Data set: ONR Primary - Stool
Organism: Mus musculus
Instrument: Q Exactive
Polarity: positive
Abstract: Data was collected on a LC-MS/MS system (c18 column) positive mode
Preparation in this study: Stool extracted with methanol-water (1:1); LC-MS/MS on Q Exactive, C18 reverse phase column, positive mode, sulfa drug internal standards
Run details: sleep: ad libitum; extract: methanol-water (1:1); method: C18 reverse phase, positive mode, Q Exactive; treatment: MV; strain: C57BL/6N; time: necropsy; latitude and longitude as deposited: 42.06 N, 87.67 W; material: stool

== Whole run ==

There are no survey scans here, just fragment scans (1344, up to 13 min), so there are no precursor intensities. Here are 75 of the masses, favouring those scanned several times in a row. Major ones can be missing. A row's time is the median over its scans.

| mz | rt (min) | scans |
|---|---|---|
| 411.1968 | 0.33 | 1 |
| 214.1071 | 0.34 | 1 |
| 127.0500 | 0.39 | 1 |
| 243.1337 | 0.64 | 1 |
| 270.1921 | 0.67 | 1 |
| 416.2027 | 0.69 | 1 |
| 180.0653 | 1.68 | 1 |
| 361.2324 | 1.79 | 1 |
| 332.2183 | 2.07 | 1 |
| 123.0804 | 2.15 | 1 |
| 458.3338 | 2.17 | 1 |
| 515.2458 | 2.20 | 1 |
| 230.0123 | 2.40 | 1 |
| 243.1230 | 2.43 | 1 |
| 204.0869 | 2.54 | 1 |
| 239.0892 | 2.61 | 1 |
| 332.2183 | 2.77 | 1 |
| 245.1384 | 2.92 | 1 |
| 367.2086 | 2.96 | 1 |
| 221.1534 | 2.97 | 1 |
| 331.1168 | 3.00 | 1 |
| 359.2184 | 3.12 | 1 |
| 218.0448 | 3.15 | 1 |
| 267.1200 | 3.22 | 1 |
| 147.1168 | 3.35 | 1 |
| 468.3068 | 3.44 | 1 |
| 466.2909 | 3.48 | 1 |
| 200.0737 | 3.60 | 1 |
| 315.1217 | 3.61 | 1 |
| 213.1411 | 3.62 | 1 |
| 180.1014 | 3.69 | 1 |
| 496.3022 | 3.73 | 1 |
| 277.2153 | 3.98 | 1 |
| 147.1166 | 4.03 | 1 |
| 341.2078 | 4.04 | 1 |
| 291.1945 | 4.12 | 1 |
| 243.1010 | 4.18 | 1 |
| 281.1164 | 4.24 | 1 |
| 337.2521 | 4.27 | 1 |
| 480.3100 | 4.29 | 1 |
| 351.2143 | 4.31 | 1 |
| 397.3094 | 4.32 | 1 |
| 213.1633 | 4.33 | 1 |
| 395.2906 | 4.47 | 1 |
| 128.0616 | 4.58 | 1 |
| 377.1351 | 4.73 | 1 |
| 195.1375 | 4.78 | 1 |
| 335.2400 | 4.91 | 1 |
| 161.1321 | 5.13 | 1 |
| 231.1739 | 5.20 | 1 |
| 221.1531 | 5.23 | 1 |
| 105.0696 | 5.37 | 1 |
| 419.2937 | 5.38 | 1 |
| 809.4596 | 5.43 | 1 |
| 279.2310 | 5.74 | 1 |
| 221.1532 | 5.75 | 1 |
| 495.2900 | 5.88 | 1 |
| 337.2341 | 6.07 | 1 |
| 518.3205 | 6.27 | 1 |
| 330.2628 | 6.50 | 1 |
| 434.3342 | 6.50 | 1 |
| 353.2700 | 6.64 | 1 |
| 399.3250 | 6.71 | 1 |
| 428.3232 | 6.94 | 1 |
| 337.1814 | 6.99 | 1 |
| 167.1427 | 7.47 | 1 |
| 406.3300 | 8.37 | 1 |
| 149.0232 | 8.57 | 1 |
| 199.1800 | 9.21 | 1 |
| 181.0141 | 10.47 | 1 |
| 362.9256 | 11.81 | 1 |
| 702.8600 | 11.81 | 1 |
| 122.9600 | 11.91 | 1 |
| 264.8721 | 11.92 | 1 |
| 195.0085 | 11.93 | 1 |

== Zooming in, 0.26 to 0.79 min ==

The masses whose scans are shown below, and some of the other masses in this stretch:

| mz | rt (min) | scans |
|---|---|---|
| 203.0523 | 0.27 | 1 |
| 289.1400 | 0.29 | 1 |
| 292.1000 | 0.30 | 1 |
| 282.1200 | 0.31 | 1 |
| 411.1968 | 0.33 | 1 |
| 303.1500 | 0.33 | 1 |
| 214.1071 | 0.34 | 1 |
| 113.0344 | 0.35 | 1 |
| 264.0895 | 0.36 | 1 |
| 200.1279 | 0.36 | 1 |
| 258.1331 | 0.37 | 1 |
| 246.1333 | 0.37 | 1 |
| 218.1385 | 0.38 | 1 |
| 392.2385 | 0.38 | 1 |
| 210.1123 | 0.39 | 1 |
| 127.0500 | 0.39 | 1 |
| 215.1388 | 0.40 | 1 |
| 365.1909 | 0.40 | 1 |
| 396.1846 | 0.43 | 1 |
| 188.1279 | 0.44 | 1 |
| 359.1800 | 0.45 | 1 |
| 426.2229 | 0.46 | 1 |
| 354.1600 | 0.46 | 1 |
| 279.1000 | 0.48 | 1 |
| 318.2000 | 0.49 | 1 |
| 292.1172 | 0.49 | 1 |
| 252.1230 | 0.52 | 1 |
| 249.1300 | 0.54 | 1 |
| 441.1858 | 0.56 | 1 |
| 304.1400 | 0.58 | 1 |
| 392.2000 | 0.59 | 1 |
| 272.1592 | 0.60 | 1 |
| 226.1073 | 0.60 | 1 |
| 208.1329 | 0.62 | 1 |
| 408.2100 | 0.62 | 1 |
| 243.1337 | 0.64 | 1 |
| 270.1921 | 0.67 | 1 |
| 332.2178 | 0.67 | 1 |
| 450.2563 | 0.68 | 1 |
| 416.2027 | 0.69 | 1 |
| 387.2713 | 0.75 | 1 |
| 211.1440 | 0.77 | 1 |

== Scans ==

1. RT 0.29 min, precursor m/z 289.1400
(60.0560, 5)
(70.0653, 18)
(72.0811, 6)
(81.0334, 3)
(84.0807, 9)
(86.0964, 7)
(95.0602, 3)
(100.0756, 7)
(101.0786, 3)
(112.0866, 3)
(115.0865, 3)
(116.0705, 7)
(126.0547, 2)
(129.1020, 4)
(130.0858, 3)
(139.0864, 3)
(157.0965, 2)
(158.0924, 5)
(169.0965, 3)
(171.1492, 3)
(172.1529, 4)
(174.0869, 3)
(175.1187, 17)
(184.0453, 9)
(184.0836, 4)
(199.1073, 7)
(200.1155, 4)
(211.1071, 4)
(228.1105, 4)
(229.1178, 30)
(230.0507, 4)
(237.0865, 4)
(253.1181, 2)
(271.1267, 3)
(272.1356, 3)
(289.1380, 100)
Best ion formula, uncertain: C12H21N2O6+. (p = 0.83).
Fragment ions:
  70.0653 C4H8N+
  72.0811 C4H10N+
  81.0334 C5H5O+
  84.0807 C5H10N+
  86.0964 C5H12N+
  95.0602 C5H7N2+
  100.0756 C5H10NO+
  115.0865 C5H11N2O+
  116.0705 C5H10NO2+
  126.0547 C6H8NO2+
  129.1020 C6H13N2O+
  130.0858 C6H12NO2+
  139.0864 C7H11N2O+
  157.0965 C7H13N2O2+
  169.0965 C8H13N2O2+
  171.1492 C9H19N2O+
  184.0836 C8H12N2O3+•
  199.1073 C9H15N2O3+
  211.1071 C10H15N2O3+
  228.1105 C10H16N2O4+•
  229.1178 C10H17N2O4+
  237.0865 C11H13N2O4+
  253.1181 C12H17N2O4+
  289.1380 C12H21N2O6+ precursor

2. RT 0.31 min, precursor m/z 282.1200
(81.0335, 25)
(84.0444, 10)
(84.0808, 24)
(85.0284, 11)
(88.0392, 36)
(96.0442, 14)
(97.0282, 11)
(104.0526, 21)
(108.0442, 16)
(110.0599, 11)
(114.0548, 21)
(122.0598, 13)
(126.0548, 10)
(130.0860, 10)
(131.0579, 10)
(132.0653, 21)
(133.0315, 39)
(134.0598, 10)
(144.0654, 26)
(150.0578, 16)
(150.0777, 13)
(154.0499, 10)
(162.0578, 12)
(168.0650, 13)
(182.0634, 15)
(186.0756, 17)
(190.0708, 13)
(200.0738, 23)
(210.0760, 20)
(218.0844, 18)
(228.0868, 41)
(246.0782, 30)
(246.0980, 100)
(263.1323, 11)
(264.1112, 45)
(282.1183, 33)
Best ion formula, uncertain: C10H20NO8+. (p = 0.72).
Fragment ions:
  81.0335 C5H5O+
  84.0444 C4H6NO+
  84.0808 C5H10N+
  85.0284 C4H5O2+
  88.0392 C3H6NO2+
  96.0442 C5H6NO+
  97.0282 C5H5O2+
  108.0442 C6H6NO+
  110.0599 C6H8NO+
  114.0548 C5H8NO2+
  122.0598 C7H8NO+
  126.0548 C6H8NO2+
  130.0860 C6H12NO2+
  132.0653 C5H10NO3+
  134.0598 C8H8NO+
  144.0654 C6H10NO3+
  154.0499 C7H8NO3+
  168.0650 C8H10NO3+
  186.0756 C8H12NO4+
  190.0708 C7H12NO5+
  210.0760 C10H12NO4+
  228.0868 C10H14NO5+
  246.0980 C10H16NO6+
  282.1183 C10H20NO8+ precursor

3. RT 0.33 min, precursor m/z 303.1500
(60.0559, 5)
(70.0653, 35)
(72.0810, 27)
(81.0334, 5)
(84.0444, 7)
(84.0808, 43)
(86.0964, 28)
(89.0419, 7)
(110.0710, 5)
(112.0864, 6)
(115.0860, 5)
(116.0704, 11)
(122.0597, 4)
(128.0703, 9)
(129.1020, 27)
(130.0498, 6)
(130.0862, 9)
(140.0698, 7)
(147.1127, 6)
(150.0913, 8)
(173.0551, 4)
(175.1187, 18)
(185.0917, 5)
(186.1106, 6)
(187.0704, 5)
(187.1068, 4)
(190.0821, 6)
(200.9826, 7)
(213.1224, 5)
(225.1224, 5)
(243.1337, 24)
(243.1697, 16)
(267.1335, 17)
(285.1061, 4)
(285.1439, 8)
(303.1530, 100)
By mass alone: 150.0913 C9H12NO+, 147.1127 C6H15N2O2+, 130.0862 C6H12NO2+, 130.0498 C5H8NO3+, 116.0704 C5H10NO2+, 115.0860 C5H11N2O+, 110.0710 C5H8N3+, 86.0964 C5H12N+, 84.0808 C5H10N+, 84.0444 C4H6NO+, 81.0334 C5H5O+, 72.0810 C4H10N+, 70.0653 C4H8N+. Commonly read as 86.0964 (leucine or isoleucine immonium), 84.0808 (lysine or pipecolate immonium), 84.0444 (glutamate or glutamine fragment), though other structures fit.

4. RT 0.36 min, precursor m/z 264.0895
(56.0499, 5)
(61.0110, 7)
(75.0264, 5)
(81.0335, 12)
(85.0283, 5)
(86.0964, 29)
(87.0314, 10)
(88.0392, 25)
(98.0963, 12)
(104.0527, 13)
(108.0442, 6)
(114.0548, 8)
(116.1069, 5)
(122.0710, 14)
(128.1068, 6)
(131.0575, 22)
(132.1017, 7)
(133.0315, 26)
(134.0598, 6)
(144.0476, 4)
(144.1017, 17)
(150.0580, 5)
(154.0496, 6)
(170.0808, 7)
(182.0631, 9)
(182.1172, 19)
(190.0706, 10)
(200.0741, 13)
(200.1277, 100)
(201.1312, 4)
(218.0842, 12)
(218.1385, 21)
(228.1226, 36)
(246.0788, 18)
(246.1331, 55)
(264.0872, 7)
Best ion formula, uncertain: C10H18NO5S+. This ion alone may not settle the call. (p = 0.76).
Fragment ions:
  56.0499 C3H6N+
  61.0110 C2H5S+
  75.0264 C3H7S+
  81.0335 C5H5O+
  85.0283 C4H5O2+
  86.0964 C5H12N+
  88.0392 C3H6NO2+
  98.0963 C6H12N+
  104.0527 C4H10NS+
  108.0442 C6H6NO+
  114.0548 C5H8NO2+
  116.1069 C6H14NO+
  128.1068 C7H14NO+
  132.1017 C6H14NO2+
  133.0315 C5H9O2S+
  134.0598 C8H8NO+
  144.1017 C7H14NO2+
  150.0580 C5H12NO2S+
  154.0496 C7H8NO3+
  170.0808 C8H12NO3+
  182.0631 C9H12NOS+
  182.1172 C10H16NO2+
  190.0706 C7H12NO5+
  200.0741 C9H14NO2S+
  200.1277 C10H18NO3+
  218.0842 C9H16NO3S+
  246.0788 C10H16NO4S+
  264.0872 C10H18NO5S+ precursor

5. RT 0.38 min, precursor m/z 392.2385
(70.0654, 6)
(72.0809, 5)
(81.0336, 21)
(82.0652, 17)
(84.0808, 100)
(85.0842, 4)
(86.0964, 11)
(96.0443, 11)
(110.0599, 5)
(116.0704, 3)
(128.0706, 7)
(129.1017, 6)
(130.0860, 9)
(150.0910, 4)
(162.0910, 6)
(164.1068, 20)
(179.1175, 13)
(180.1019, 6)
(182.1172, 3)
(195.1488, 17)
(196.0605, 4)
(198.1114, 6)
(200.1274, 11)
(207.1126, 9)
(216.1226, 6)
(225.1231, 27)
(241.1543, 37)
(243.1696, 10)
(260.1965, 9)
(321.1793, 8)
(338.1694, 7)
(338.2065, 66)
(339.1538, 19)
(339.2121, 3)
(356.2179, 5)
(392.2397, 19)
Mass differences fit 3 H2O to 338.2065. Formula candidates: C17H34N3O7+ 0.53. Top candidate: [M+H]+ of C17H33N3O7. Assuming C17H34N3O7+: fragments: 356.2179 C17H30N3O5+, 338.2065 C17H28N3O4+, 321.1793 C17H25N2O4+, 260.1965 C12H26N3O3+, 243.1696 C12H23N2O3+, 241.1543 C12H21N2O3+, 216.1226 C10H18NO4+, 207.1126 C11H15N2O2+, 200.1274 C10H18NO3+, 198.1114 C10H16NO3+, 196.0605 C9H10NO4+, 195.1488 C11H19N2O+, 180.1019 C10H14NO2+, 179.1175 C10H15N2O+, 164.1068 C10H14NO+, 162.0910 C10H12NO+, 130.0860 C6H12NO2+, 129.1017 C6H13N2O+, 128.0706 C6H10NO2+, 110.0599 C6H8NO+, 96.0443 C5H6NO+, 86.0964 C5H12N+, 84.0808 C5H10N+, 82.0652 C5H8N+, 81.0336 C5H5O+, 72.0809 C4H10N+, 70.0654 C4H8N+.

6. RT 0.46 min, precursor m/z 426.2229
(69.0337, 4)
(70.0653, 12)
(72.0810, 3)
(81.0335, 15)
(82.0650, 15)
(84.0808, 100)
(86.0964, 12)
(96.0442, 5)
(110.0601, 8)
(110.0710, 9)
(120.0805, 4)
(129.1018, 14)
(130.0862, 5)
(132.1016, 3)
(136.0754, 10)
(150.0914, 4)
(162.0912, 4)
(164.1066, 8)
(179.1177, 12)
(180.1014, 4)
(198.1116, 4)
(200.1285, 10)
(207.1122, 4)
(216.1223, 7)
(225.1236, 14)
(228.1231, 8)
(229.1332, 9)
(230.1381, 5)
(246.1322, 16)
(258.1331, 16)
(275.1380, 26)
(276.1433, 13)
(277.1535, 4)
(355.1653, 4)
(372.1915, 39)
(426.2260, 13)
Mass differences fit 3 H2O to 372.1915. By mass alone: 130.0862 C6H12NO2+, 110.0710 C5H8N3+, 110.0601 C6H8NO+, 96.0442 C5H6NO+, 86.0964 C5H12N+, 84.0808 C5H10N+, 82.0650 C5H8N+, 81.0335 C5H5O+, 70.0653 C4H8N+. Commonly read as 84.0808 (lysine or pipecolate immonium), though other structures fit. Formula candidates: C20H32N3O7+ 0.34.

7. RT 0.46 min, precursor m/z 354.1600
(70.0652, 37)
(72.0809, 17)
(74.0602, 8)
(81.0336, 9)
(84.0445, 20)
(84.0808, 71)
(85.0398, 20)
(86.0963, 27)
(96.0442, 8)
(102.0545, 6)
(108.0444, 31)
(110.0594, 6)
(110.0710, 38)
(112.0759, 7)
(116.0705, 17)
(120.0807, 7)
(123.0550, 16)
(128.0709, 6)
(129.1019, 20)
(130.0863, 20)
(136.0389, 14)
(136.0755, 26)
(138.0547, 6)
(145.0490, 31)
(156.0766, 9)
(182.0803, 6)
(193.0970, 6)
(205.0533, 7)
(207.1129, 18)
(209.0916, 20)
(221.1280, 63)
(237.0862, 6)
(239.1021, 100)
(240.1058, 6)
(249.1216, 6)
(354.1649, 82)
By mass alone: 156.0766 C6H10N3O2+, 130.0863 C6H12NO2+, 128.0709 C6H10NO2+, 120.0807 C8H10N+, 116.0705 C5H10NO2+, 112.0759 C6H10NO+, 110.0710 C5H8N3+, 108.0444 C6H6NO+, 102.0545 C4H8NO2+, 86.0963 C5H12N+, 85.0398 C3H5N2O+, 84.0808 C5H10N+, 84.0445 C4H6NO+, 81.0336 C5H5O+, 74.0602 C3H8NO+, 72.0809 C4H10N+, 70.0652 C4H8N+. Commonly read as 110.0710 (histidine immonium), 86.0963 (leucine or isoleucine immonium), 84.0808 (lysine or pipecolate immonium), though other structures fit.

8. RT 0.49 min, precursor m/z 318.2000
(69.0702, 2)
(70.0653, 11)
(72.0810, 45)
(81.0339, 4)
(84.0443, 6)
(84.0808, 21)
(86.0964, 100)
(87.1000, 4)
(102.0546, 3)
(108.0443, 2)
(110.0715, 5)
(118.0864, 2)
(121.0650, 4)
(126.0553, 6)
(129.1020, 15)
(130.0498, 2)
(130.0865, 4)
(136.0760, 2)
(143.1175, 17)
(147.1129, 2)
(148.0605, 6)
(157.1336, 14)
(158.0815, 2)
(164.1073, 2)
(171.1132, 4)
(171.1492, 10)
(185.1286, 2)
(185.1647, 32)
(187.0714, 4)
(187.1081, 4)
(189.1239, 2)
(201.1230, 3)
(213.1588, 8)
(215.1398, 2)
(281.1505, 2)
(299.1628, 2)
Best ion formula, uncertain: C14H28N3O5+. This scan alone may not settle the call. (p = 0.55).
Ranked candidates for C14H27N3O5 [M+H]+:
  Val-Ile-Ser, CCC(C)C(NC(=O)C(N)C(C)C)C(=O)NC(CO)C(=O)O (6%)
  Val-Leu-Ser, CC(C)CC(NC(=O)C(N)C(C)C)C(=O)NC(CO)C(=O)O (3%)
  Ile-Val-Ser, CCC(C)C(N)C(=O)NC(C(=O)NC(CO)C(=O)O)C(C)C (3%)
  something else (88%)
Fragment ions:
  70.0653 C4H8N+
  72.0810 C4H10N+
  84.0443 C4H6NO+
  84.0808 C5H10N+
  86.0964 C5H12N+
  110.0715 C5H8N3+
  126.0553 C6H8NO2+
  129.1020 C6H13N2O+
  130.0865 C6H12NO2+
  143.1175 C7H15N2O+
  148.0605 C5H10NO4+
  157.1336 C8H17N2O+
  171.1492 C9H19N2O+
  185.1647 C10H21N2O+
  187.1081 C8H15N2O3+
  213.1588 C11H21N2O2+

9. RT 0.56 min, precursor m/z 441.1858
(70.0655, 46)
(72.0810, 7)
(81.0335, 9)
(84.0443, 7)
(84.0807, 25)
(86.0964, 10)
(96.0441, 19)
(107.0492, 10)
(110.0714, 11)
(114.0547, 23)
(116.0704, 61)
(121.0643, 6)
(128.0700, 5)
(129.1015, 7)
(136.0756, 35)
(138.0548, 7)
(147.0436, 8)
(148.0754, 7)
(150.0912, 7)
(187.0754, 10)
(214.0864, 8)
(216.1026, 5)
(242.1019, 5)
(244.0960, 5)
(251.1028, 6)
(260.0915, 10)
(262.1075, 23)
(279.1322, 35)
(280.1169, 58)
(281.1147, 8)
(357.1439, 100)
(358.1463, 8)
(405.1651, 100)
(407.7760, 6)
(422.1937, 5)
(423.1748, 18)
Ion C20H29N2O9+, likely [M+H]+ of C20H28N2O9; structure open. (p = 0.79).
Ranked candidates for C20H28N2O9 [M+H]+:
  O=C(CNC(Cc1ccc(O)cc1)C(=O)N1CCCC1C(=O)O)C(O)C(O)C(O)CO (in silico) (9%)
  O=C(O)C1CCCN1C(=O)C(Cc1ccc(O)cc1)NCC1(O)OC(CO)C(O)C1O (in silico) (5%)
  something else (86%)
Fragment ions:
  70.0655 C4H8N+
  72.0810 C4H10N+
  81.0335 C5H5O+
  84.0443 C4H6NO+
  84.0807 C5H10N+
  86.0964 C5H12N+
  96.0441 C5H6NO+
  107.0492 C7H7O+
  114.0547 C5H8NO2+
  116.0704 C5H10NO2+
  121.0643 C8H9O+
  128.0700 C6H10NO2+
  129.1015 C6H13N2O+
  136.0756 C8H10NO+
  138.0548 C7H8NO2+
  147.0436 C9H7O2+
  148.0754 C9H10NO+
  150.0912 C9H12NO+
  187.0754 C12H11O2+
  214.0864 C13H12NO2+
  216.1026 C13H14NO2+
  242.1019 C11H16NO5+
  244.0960 C14H14NO3+
  251.1028 C12H15N2O4+
  260.0915 C14H14NO4+
  262.1075 C14H16NO4+
  279.1322 C14H19N2O4+
  280.1169 C14H18NO5+
  357.1439 C19H21N2O5+
  405.1651 C20H25N2O7+
  423.1748 C20H27N2O8+

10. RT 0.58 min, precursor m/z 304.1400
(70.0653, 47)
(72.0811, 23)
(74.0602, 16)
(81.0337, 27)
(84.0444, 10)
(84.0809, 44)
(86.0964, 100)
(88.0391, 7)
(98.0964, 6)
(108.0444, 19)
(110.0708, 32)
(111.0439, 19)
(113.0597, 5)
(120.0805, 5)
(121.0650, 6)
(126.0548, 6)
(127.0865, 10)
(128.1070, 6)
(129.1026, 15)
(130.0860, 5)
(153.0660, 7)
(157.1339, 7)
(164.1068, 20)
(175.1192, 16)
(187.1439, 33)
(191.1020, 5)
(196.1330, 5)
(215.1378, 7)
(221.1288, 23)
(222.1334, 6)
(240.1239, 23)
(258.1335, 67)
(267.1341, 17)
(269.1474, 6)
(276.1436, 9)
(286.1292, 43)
Best ion formula, uncertain: C14H18N5O3+. This scan alone may not settle the call. (p = 0.80).
Fragment ions:
  70.0653 C4H8N+
  72.0811 C4H10N+
  74.0602 C3H8NO+
  81.0337 C5H5O+
  84.0444 C4H6NO+
  84.0809 C5H10N+
  86.0964 C5H12N+
  88.0391 C3H6NO2+
  98.0964 C6H12N+
  108.0444 C6H6NO+
  110.0708 C5H8N3+
  111.0439 C6H7O2+
  113.0597 C6H9O2+
  120.0805 C8H10N+
  121.0650 C8H9O+
  126.0548 C6H8NO2+
  127.0865 C6H11N2O+
  128.1070 C7H14NO+
  129.1026 C6H13N2O+
  130.0860 C6H12NO2+
  153.0660 C7H9N2O2+
  164.1068 C10H14NO+
  221.1288 C12H17N2O2+
  240.1239 C13H14N5+
  258.1335 C13H16N5O+
  286.1292 C14H16N5O2+

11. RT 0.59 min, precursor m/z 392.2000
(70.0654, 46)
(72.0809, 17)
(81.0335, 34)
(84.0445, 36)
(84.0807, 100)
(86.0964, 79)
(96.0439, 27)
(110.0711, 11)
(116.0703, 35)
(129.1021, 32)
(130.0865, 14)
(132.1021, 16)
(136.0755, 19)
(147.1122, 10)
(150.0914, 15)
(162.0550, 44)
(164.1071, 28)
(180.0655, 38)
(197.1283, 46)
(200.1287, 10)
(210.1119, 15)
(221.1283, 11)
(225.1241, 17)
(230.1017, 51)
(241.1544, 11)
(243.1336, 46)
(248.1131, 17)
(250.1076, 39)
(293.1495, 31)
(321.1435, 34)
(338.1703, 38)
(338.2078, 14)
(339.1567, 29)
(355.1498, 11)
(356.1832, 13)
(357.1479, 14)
By mass alone: 164.1071 C10H14NO+, 150.0914 C9H12NO+, 147.1122 C6H15N2O2+, 136.0755 C8H10NO+, 132.1021 C6H14NO2+, 130.0865 C6H12NO2+, 129.1021 C6H13N2O+, 116.0703 C5H10NO2+, 110.0711 C5H8N3+, 86.0964 C5H12N+, 84.0807 C5H10N+, 84.0445 C4H6NO+, 81.0335 C5H5O+, 72.0809 C4H10N+, 70.0654 C4H8N+. Commonly read as 136.0755 (tyrosine immonium), 86.0964 (leucine or isoleucine immonium), 84.0807 (lysine or pipecolate immonium), though other structures fit.

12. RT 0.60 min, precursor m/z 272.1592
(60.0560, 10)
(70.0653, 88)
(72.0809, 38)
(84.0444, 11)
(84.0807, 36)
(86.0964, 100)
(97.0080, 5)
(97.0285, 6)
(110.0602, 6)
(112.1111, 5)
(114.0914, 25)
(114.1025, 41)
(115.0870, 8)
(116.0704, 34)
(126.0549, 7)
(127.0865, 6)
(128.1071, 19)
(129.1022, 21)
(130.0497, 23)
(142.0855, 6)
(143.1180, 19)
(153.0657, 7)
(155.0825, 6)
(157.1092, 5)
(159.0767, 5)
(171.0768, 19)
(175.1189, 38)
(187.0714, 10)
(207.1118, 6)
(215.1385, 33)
Best ion formula, uncertain: C12H22N3O4+. (p = 0.74).
Fragment ions:
  70.0653 C4H8N+
  72.0809 C4H10N+
  84.0444 C4H6NO+
  84.0807 C5H10N+
  86.0964 C5H12N+
  97.0285 C5H5O2+
  110.0602 C6H8NO+
  112.1111 C7H14N+
  114.0914 C6H12NO+
  114.1025 C5H12N3+
  115.0870 C5H11N2O+
  116.0704 C5H10NO2+
  126.0549 C6H8NO2+
  127.0865 C6H11N2O+
  128.1071 C7H14NO+
  129.1022 C6H13N2O+
  130.0497 C5H8NO3+
  142.0855 C7H12NO2+
  143.1180 C7H15N2O+
  153.0657 C7H9N2O2+
  159.0767 C6H11N2O3+
  171.0768 C7H11N2O3+
  187.0714 C7H11N2O4+
  207.1118 C11H15N2O2+
  215.1385 C10H19N2O3+

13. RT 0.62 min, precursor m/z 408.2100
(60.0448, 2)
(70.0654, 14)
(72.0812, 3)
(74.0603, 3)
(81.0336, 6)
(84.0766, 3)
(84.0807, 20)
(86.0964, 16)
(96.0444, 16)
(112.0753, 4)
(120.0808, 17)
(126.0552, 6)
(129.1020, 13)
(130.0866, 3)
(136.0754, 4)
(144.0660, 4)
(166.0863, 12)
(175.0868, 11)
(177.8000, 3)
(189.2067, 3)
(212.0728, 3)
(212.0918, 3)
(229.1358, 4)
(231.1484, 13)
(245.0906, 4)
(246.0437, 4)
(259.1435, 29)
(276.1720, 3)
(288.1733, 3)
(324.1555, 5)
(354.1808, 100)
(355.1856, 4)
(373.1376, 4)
By mass alone: 126.0552 C6H8NO2+, 120.0808 C8H10N+, 96.0444 C5H6NO+, 86.0964 C5H12N+, 84.0807 C5H10N+, 81.0336 C5H5O+, 70.0654 C4H8N+. Commonly read as 120.0808 (phenylalanine immonium), 86.0964 (leucine or isoleucine immonium), 84.0807 (lysine or pipecolate immonium), though other structures fit.

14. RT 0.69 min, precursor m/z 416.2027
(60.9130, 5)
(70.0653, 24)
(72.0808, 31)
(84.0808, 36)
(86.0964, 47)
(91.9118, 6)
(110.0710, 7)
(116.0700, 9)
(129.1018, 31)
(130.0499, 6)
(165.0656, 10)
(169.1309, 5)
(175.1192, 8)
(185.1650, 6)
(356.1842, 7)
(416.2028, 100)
By mass alone: 130.0499 C5H8NO3+, 116.0700 C5H10NO2+, 110.0710 C5H8N3+, 86.0964 C5H12N+, 84.0808 C5H10N+, 72.0808 C4H10N+, 70.0653 C4H8N+. Commonly read as 86.0964 (leucine or isoleucine immonium), 84.0808 (lysine or pipecolate immonium), 70.0653 (proline immonium), though other structures fit. Formula candidates: C18H30N3O8+ 0.13.

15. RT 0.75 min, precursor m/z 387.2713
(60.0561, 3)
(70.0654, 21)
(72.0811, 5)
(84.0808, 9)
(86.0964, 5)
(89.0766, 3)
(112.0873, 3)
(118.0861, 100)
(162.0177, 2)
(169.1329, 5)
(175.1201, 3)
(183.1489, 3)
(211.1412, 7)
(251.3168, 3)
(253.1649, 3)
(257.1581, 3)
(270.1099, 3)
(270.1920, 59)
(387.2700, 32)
Best ion formula, uncertain: C17H35N6O4+. (p = 0.64).
Fragment ions:
  70.0654 C4H8N+
  72.0811 C4H10N+
  84.0808 C5H10N+
  86.0964 C5H12N+
  118.0861 C5H12NO2+
  169.1329 C9H17N2O+
  270.1920 C12H24N5O2+
  387.2700 C17H35N6O4+ precursor

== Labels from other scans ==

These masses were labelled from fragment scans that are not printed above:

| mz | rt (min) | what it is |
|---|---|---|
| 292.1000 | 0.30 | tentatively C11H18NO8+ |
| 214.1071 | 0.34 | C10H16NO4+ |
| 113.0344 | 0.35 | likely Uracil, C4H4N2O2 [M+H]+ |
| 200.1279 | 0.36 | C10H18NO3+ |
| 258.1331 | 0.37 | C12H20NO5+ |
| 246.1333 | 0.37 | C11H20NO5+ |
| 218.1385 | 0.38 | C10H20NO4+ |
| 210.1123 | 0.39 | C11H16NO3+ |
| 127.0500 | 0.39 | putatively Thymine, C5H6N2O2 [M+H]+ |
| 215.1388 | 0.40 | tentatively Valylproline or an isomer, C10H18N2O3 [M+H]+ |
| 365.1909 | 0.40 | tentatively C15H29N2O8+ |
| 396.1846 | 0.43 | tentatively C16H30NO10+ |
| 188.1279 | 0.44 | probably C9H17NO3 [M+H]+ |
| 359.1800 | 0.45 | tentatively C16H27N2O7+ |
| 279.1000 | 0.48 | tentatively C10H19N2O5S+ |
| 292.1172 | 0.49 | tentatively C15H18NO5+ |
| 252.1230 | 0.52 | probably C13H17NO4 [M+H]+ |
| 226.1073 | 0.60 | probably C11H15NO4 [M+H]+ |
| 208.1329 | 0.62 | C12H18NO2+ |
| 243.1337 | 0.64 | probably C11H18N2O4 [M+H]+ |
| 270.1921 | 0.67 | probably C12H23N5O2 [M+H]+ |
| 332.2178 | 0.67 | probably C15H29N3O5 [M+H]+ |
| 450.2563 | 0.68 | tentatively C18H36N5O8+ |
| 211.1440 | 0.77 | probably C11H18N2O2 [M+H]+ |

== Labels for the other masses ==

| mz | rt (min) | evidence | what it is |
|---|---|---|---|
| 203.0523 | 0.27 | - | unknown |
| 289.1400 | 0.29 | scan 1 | tentatively C12H21N2O6+ |
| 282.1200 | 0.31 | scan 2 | tentatively C10H20NO8+ |
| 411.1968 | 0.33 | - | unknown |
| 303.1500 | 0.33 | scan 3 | unknown |
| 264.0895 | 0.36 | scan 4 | tentatively C10H18NO5S+ |
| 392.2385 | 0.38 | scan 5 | unknown |
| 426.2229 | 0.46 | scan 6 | unknown |
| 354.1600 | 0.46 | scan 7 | unknown |
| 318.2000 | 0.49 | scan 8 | tentatively C14H28N3O5+ |
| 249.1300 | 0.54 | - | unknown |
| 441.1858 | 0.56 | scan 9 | probably C20H28N2O9 [M+H]+ |
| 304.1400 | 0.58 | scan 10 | tentatively C14H18N5O3+ |
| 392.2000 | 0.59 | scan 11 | unknown |
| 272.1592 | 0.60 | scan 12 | tentatively C12H22N3O4+ |
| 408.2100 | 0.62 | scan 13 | unknown |
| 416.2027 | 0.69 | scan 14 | unknown |
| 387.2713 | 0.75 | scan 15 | tentatively C17H35N6O4+ |